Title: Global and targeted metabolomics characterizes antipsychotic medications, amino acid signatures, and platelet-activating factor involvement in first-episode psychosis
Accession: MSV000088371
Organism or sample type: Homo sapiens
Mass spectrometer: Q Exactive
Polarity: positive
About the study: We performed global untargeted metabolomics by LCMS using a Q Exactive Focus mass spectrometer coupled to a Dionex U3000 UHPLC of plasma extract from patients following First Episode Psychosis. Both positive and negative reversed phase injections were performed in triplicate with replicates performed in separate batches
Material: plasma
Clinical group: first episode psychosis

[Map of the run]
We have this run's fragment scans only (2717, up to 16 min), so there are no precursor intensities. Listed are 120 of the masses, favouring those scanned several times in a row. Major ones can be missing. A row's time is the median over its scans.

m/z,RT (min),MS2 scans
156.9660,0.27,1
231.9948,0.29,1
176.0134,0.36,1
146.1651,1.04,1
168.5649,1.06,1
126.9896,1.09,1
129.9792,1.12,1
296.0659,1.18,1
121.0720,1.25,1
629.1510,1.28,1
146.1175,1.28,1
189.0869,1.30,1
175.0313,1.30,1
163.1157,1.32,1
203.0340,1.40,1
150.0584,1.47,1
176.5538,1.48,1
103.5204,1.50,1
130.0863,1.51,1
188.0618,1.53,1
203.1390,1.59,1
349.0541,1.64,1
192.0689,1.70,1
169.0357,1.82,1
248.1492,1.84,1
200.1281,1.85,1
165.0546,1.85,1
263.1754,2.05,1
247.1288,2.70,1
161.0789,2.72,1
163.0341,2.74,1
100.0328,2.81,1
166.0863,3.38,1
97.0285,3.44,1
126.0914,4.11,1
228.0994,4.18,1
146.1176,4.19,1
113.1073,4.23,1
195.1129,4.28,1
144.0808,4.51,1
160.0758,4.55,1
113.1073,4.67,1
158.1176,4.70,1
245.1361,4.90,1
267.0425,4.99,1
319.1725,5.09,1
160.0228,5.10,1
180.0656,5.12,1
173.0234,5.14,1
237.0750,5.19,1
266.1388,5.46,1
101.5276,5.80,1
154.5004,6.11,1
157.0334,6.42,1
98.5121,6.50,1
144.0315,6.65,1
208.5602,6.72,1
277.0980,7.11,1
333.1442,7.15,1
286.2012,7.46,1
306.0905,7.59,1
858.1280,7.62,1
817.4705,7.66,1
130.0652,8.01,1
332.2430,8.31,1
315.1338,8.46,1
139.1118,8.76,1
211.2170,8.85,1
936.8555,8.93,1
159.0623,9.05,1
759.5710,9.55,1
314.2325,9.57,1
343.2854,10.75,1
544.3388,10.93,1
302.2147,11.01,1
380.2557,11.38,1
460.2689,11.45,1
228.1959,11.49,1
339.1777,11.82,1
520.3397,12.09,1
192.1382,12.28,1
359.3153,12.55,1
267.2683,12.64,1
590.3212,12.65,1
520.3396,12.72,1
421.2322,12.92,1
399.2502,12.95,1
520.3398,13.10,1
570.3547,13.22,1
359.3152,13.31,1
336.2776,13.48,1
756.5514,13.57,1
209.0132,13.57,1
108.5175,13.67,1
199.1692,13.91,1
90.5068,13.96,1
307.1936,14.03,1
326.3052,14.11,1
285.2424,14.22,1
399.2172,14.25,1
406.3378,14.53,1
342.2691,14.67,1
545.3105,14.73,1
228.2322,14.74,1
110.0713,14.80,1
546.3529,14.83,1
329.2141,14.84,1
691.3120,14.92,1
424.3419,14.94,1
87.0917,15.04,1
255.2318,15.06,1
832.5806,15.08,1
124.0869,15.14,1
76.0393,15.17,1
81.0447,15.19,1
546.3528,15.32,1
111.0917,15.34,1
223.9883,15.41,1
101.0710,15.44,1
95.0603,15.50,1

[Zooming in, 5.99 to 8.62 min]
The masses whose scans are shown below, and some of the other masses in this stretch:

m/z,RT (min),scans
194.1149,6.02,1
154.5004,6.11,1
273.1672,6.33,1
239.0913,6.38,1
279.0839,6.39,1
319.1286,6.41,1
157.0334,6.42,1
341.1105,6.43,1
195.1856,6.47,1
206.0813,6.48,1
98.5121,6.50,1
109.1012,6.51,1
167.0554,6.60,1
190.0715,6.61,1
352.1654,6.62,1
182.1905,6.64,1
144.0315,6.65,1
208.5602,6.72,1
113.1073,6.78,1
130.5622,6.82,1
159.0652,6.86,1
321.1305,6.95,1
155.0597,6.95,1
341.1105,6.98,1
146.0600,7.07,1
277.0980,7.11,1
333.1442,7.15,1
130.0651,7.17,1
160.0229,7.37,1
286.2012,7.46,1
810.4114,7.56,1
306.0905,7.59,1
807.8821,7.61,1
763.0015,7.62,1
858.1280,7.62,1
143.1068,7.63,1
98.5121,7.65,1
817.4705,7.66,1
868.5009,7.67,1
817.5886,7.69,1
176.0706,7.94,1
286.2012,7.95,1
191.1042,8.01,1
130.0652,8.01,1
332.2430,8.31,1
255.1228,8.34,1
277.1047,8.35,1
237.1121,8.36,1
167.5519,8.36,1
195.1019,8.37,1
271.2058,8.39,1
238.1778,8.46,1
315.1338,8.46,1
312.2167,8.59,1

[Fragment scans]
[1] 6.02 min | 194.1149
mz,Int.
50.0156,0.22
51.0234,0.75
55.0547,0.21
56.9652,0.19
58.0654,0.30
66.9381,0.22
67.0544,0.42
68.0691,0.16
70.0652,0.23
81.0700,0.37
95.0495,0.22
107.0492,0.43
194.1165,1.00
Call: The ion is C9H17NNaO2+. Another ion of the same compound would help confirm this. (p = 0.90).
Fragment ions:
  194.1165 C9H17NNaO2+ precursor
  107.0492 C7H7O+
  95.0495 C6H7O+
  81.0700 C6H9+
  70.0652 C4H8N+
  67.0544 C5H7+
  58.0654 C3H8N+
  55.0547 C4H7+
  51.0234 C4H3+
  50.0156 C4H2+•

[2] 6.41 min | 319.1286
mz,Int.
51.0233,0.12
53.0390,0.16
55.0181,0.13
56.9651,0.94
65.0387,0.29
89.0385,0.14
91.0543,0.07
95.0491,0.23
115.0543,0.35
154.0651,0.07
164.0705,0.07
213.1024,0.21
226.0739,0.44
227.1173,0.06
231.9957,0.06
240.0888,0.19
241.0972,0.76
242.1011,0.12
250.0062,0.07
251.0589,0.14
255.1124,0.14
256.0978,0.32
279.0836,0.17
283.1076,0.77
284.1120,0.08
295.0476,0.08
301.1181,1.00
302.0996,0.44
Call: C16H19N2O5+; most likely C16H18N2O5 as [M+H]+. No structure assigned. (p = 0.95).
Structure candidates for C16H18N2O5 [M+H]+, most likely first:
  C=CC1=C(C)C(=O)NC1(O)C=C1NC(=O)C(CCC(=O)O)=C1C: 7%
  C=CC1=C(C)C(O)(C=C2NC(=O)C(CCC(=O)O)=C2C)NC1=O: 4%
  other: 89%
Fragment ions:
  301.1181 C16H17N2O4+ loss of H2O
  283.1076 C16H15N2O3+ loss of 2 H2O
  256.0978 C15H14NO3+ loss of CH5NO2
  255.1124 C15H15N2O2+ loss of CH2O2 + H2O
  241.0972 C14H13N2O2+ loss of C2H6O3
  240.0888 C14H12N2O2+•
  227.1173 C14H15N2O+ loss of C2H4O4
  226.0739 C13H10N2O2+•
  213.1024 C13H13N2O+
  164.0705 C9H10NO2+
  154.0651 C11H8N+
  115.0543 C9H7+
  95.0491 C6H7O+
  91.0543 C7H7+
  89.0385 C7H5+
  65.0387 C5H5+
  55.0181 C3H3O+
  53.0390 C4H5+
  51.0233 C4H3+

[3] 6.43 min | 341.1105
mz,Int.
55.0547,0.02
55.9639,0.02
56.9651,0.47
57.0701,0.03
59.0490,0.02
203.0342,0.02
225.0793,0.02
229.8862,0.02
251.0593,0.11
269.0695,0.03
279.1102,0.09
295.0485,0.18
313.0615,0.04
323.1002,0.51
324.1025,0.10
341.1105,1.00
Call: Elutes with scan 2, and together they fit one molecule, C16H18N2O5, as [M+H]+ there and [M+Na]+ here. That would make the ion C16H18N2NaO5+.

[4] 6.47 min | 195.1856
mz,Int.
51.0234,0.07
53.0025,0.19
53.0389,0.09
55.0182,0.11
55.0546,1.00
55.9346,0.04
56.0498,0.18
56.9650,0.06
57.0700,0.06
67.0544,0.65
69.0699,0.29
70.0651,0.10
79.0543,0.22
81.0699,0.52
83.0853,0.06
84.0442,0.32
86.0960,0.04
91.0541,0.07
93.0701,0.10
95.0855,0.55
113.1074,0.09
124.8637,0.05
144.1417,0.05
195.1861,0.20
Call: The ion is C12H23N2+. (p = 0.99). Likely class: Organonitrogen compounds.
Fragment ions:
  195.1861 C12H23N2+ precursor
  113.1074 C6H13N2+ loss of C6H10
  95.0855 C7H11+
  93.0701 C7H9+
  91.0541 C7H7+
  86.0960 C5H12N+
  83.0853 C6H11+
  81.0699 C6H9+
  79.0543 C6H7+
  70.0651 C4H8N+
  69.0699 C5H9+
  67.0544 C5H7+
  57.0700 C4H9+
  56.0498 C3H6N+
  55.0546 C4H7+
  53.0389 C4H5+
  51.0234 C4H3+

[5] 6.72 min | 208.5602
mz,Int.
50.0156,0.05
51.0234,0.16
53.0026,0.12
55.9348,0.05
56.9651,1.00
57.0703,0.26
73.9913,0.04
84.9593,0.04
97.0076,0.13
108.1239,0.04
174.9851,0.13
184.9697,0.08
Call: No confident formula. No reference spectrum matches.

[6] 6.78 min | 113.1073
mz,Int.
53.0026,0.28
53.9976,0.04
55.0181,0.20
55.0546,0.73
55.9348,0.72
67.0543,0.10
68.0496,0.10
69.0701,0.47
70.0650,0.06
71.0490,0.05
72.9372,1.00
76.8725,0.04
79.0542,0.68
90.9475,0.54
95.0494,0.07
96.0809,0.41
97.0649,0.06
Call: The ion is C6H13N2+. Some main peaks are unassigned, so the spectrum may be mixed.

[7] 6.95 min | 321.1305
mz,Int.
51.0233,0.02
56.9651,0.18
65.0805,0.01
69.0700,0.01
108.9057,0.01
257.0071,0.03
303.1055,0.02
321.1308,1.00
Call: Low-mass fragments fit 69.0700 C5H9+, 51.0233 C4H3+. No confident formula. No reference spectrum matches.

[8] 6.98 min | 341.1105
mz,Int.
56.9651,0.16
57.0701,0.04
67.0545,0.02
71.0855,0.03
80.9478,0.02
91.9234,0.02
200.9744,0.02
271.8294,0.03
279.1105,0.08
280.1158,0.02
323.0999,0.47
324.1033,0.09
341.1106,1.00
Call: Best ion formula, uncertain: C16H18N2NaO5+. Another ion of the same compound would help confirm this. (p = 0.78).
Fragment ions:
  341.1106 C16H18N2NaO5+ precursor
  323.0999 C16H16N2NaO4+ loss of H2O
  279.1105 C15H16N2NaO2+ loss of CH2O3
  71.0855 C5H11+
  67.0545 C5H7+
  57.0701 C4H9+

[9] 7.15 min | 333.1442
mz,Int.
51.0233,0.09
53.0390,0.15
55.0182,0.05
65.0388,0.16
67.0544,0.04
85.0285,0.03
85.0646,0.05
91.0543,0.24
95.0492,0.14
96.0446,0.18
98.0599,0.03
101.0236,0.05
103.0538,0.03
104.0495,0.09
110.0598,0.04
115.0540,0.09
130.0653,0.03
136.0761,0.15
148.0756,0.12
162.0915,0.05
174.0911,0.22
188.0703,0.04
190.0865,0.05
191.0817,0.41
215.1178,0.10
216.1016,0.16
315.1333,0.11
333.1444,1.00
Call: The ion is C17H21N2O5+. (p = 0.94).
Structure candidates for C17H20N2O5 [M+H]+, most likely first:
  Cc1ccc2c(c1)N1C(=O)OCC1CCN(C(=O)CCC(=O)O)C2: 15%
  other: 85%
Fragment ions:
  333.1444 C17H21N2O5+ precursor
  315.1333 C17H19N2O4+ loss of H2O
  216.1016 C13H14NO2+
  215.1178 C13H15N2O+
  191.0817 C10H11N2O2+
  190.0865 C11H12NO2+
  188.0703 C11H10NO2+
  174.0911 C11H12NO+
  162.0915 C10H12NO+
  148.0756 C9H10NO+
  136.0761 C8H10NO+
  130.0653 C9H8N+
  115.0540 C9H7+
  110.0598 C6H8NO+
  104.0495 C7H6N+
  103.0538 C8H7+
  101.0236 C4H5O3+
  98.0599 C5H8NO+
  96.0446 C5H6NO+
  95.0492 C6H7O+
  91.0543 C7H7+
  85.0646 C5H9O+
  85.0285 C4H5O2+
  67.0544 C5H7+
  65.0388 C5H5+
  55.0182 C3H3O+
  53.0390 C4H5+
  51.0233 C4H3+

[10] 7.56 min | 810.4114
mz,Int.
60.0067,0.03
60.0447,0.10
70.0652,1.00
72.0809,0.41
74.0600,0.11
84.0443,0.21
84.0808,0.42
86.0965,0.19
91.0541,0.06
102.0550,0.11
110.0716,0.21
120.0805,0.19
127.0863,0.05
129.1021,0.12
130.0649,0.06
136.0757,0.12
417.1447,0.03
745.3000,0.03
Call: Low-mass fragments fit 136.0757 C8H10NO+, 130.0649 C9H8N+, 129.1021 C6H13N2O+, 120.0805 C8H10N+, 102.0550 C4H8NO2+, 91.0541 C7H7+, 86.0965 C5H12N+, 84.0808 C5H10N+, 84.0443 C4H6NO+, 74.0600 C3H8NO+, 72.0809 C4H10N+, 70.0652 C4H8N+, 60.0447 C2H6NO+. No confident formula. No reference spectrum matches.

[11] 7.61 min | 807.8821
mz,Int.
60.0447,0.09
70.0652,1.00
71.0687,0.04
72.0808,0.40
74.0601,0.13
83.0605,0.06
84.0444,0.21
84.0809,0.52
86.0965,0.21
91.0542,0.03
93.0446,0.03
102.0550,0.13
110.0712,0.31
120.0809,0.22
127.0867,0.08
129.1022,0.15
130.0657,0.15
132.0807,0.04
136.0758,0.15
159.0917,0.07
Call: Low-mass fragments fit 159.0917 C10H11N2+, 136.0758 C8H10NO+, 130.0657 C9H8N+, 129.1022 C6H13N2O+, 127.0867 C6H11N2O+, 120.0809 C8H10N+, 110.0712 C5H8N3+, 102.0550 C4H8NO2+, 86.0965 C5H12N+, 84.0809 C5H10N+, 84.0444 C4H6NO+, 83.0605 C4H7N2+, 74.0601 C3H8NO+, 72.0808 C4H10N+, 70.0652 C4H8N+, 60.0447 C2H6NO+. No confident formula. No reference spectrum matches.

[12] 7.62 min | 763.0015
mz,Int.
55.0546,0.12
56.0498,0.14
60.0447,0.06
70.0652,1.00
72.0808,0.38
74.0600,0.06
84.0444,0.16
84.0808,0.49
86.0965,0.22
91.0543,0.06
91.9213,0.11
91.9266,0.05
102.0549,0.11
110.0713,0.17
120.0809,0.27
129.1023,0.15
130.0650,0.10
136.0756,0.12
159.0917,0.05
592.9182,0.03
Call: Low-mass fragments fit 136.0756 C8H10NO+, 130.0650 C9H8N+, 129.1023 C6H13N2O+, 120.0809 C8H10N+, 110.0713 C5H8N3+, 102.0549 C4H8NO2+, 91.0543 C7H7+, 86.0965 C5H12N+, 84.0808 C5H10N+, 84.0444 C4H6NO+, 74.0600 C3H8NO+, 72.0808 C4H10N+, 70.0652 C4H8N+, 60.0447 C2H6NO+, 56.0498 C3H6N+, 55.0546 C4H7+. No confident formula. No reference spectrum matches.

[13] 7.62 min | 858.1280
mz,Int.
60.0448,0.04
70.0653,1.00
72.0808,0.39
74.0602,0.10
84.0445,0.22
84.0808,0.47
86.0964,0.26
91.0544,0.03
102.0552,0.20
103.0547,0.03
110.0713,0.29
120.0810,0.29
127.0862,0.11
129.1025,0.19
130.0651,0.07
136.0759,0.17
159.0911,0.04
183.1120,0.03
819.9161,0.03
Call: Low-mass fragments fit 136.0759 C8H10NO+, 130.0651 C9H8N+, 129.1025 C6H13N2O+, 120.0810 C8H10N+, 110.0713 C5H8N3+, 102.0552 C4H8NO2+, 86.0964 C5H12N+, 84.0808 C5H10N+, 84.0445 C4H6NO+, 74.0602 C3H8NO+, 72.0808 C4H10N+, 70.0653 C4H8N+. No confident formula. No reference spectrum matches.

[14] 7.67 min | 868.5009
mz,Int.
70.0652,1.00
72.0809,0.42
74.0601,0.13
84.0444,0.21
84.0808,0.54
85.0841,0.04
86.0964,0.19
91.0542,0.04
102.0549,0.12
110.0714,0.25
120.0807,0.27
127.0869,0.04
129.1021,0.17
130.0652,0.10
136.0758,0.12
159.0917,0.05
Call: Low-mass fragments fit 136.0758 C8H10NO+, 130.0652 C9H8N+, 129.1021 C6H13N2O+, 120.0807 C8H10N+, 110.0714 C5H8N3+, 102.0549 C4H8NO2+, 86.0964 C5H12N+, 84.0808 C5H10N+, 84.0444 C4H6NO+, 74.0601 C3H8NO+, 72.0809 C4H10N+, 70.0652 C4H8N+. No confident formula. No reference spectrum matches.

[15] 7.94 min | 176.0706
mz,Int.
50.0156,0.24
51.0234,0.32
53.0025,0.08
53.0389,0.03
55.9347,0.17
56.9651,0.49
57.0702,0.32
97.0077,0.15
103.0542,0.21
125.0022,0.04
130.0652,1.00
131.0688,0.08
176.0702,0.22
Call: C10H10NO2+; most likely C10H9NO2 as [M+H]+. No structure assigned. (p = 0.99).
Structure candidates for C10H9NO2 [M+H]+, most likely first:
  Indole-3-acetic acid, O=C(O)Cc1c[nH]c2ccccc12: 39%
  other: 61%
Fragment ions:
  176.0702 C10H10NO2+ precursor
  130.0652 C9H8N+ loss of CH2O2
  103.0542 C8H7+ loss of C2H3NO2
  53.0025 C3HO+
  51.0234 C4H3+
  50.0156 C4H2+•

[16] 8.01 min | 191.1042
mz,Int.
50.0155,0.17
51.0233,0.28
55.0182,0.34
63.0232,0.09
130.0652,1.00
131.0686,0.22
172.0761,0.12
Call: Low-mass fragments fit 130.0652 C9H8N+, 55.0182 C3H3O+, 51.0233 C4H3+. No confident formula. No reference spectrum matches.

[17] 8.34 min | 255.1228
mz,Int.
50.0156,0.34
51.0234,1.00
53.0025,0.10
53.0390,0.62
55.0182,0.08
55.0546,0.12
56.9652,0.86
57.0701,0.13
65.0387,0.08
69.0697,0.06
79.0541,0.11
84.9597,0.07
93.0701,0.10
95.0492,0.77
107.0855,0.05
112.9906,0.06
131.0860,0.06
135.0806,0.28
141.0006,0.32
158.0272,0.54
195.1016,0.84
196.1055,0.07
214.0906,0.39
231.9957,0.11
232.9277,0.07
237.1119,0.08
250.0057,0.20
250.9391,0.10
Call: C13H19O5+; most likely C13H18O5 as [M+H]+. No structure assigned. (p = 0.98).
Structure candidates for C13H18O5 [M+H]+, most likely first:
  3,4-dimethyl-5-carboxyethyl-2-furanbutanoic acid, Cc1c(CCCC(=O)O)oc(CCC(=O)O)c1C: 47%
  4-methyl-5-carboxyethyl-2-furanpentanoic acid, Cc1cc(CCCCC(=O)O)oc1CCC(=O)O: 13%
  other: 40%
Fragment ions:
  237.1119 C13H17O4+ loss of H2O
  195.1016 C11H15O3+ loss of C2H4O2
  135.0806 C9H11O+
  131.0860 C10H11+
  107.0855 C8H11+
  95.0492 C6H7O+
  93.0701 C7H9+
  79.0541 C6H7+
  69.0697 C5H9+
  65.0387 C5H5+
  57.0701 C4H9+
  55.0546 C4H7+
  55.0182 C3H3O+
  53.0390 C4H5+
  53.0025 C3HO+
  51.0234 C4H3+
  50.0156 C4H2+•

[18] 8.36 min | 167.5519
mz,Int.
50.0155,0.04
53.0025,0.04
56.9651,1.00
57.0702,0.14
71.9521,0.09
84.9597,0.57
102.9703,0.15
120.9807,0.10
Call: Reads as inorganic or metal-containing ion. (p = 0.80)

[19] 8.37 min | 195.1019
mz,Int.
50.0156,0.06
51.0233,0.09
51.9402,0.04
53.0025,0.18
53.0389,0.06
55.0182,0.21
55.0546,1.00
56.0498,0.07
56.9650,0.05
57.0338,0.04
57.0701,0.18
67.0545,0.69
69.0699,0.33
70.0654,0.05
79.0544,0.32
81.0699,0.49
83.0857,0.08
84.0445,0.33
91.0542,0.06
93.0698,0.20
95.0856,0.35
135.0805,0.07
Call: The ion is C11H15O3+. (p = 1.00).
Fragment ions:
  135.0805 C9H11O+ loss of C2H4O2
  95.0856 C7H11+
  93.0698 C7H9+
  91.0542 C7H7+
  83.0857 C6H11+
  81.0699 C6H9+
  79.0544 C6H7+
  69.0699 C5H9+
  67.0545 C5H7+
  57.0701 C4H9+
  55.0546 C4H7+
  55.0182 C3H3O+
  53.0389 C4H5+
  53.0025 C3HO+
  51.0233 C4H3+

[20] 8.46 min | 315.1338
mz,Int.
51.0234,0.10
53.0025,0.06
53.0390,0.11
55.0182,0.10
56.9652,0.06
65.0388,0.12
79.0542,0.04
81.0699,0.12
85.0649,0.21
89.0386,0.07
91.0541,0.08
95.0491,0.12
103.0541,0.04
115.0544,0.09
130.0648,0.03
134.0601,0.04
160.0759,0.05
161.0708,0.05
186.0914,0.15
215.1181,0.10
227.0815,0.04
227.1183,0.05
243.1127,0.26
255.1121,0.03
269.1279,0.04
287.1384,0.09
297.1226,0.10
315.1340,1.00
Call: The ion is C17H19N2O4+. (p = 0.98).
Fragment ions:
  315.1340 C17H19N2O4+ precursor
  297.1226 C17H17N2O3+ loss of H2O
  287.1384 C16H19N2O3+ loss of CO
  269.1279 C16H17N2O2+ loss of CH2O2
  255.1121 C15H15N2O2+ loss of C2H4O2
  243.1127 C14H15N2O2+ loss of C3H4O2
  227.1183 C14H15N2O+ loss of C3H4O3
  227.0815 C13H11N2O2+ loss of C4H8O2
  215.1181 C13H15N2O+
  186.0914 C12H12NO+
  161.0708 C9H9N2O+
  160.0759 C10H10NO+
  134.0601 C8H8NO+
  130.0648 C9H8N+
  115.0544 C9H7+
  103.0541 C8H7+
  95.0491 C6H7O+
  91.0541 C7H7+
  89.0386 C7H5+
  85.0649 C5H9O+
  81.0699 C6H9+
  79.0542 C6H7+
  65.0388 C5H5+
  55.0182 C3H3O+
  53.0390 C4H5+
  53.0025 C3HO+
  51.0234 C4H3+

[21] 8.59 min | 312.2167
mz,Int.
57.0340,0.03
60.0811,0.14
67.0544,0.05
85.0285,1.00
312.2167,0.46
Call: The ion is C17H30NO4+. (p = 1.00).
Fragment ions:
  312.2167 C17H30NO4+ precursor
  85.0285 C4H5O2+
  67.0544 C5H7+
  60.0811 C3H10N+

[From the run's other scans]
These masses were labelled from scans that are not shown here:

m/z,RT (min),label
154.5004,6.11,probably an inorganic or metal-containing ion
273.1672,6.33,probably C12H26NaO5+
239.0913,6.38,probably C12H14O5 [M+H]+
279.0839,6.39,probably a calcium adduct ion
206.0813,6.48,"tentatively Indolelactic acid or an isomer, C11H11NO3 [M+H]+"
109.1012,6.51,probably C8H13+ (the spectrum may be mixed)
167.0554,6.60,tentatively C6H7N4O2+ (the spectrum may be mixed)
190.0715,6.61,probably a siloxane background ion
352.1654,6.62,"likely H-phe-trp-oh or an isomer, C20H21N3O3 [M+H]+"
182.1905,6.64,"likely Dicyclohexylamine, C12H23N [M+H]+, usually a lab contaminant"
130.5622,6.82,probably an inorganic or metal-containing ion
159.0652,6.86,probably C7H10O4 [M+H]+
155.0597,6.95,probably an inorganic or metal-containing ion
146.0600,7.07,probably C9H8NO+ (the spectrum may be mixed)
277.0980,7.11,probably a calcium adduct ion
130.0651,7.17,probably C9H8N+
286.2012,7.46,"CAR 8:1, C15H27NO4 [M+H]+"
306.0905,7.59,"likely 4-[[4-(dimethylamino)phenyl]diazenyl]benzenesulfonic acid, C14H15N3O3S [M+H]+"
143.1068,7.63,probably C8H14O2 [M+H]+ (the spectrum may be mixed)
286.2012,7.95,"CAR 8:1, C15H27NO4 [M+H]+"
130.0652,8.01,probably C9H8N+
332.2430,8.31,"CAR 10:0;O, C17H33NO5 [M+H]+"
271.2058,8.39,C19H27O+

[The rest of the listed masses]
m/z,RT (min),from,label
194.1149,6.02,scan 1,probably C9H17NNaO2+
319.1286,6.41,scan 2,probably C16H18N2O5 [M+H]+
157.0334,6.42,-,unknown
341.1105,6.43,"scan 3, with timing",probably [M+Na]+ of the molecule that gives 319.1286 (C16H18N2O5)
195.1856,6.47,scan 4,C12H23N2+
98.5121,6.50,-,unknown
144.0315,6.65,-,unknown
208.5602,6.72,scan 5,unknown
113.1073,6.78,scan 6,probably C6H13N2+ (the spectrum may be mixed)
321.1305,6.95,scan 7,unknown
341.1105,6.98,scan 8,tentatively C16H18N2NaO5+
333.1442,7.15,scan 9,C17H21N2O5+
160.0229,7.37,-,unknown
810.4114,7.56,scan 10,unknown
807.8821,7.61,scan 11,unknown
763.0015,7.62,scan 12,unknown
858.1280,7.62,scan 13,unknown
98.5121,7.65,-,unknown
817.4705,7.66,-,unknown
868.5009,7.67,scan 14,unknown
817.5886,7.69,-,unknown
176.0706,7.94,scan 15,probably C10H9NO2 [M+H]+
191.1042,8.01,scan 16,unknown
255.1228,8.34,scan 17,probably C13H18O5 [M+H]+
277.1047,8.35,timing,probably [M+Na]+ of the molecule that gives 255.1228 (C13H18O5)
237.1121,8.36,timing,probably [M+H-H2O]+ of the molecule that gives 255.1228 (C13H18O5)
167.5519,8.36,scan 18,probably an inorganic or metal-containing ion
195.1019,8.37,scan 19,C11H15O3+
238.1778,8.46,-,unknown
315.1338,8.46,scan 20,C17H19N2O4+
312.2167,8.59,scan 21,C17H30NO4+

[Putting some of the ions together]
- At 6.41 min, 2 masses probably come from one molecule, C16H18N2O5: 319.1286 [M+H]+ and 341.1105 [M+Na]+.
- At 8.34 min, 3 masses probably come from one molecule, C13H18O5: 255.1228 [M+H]+, 277.1047 [M+Na]+ and 237.1121 [M+H-H2O]+.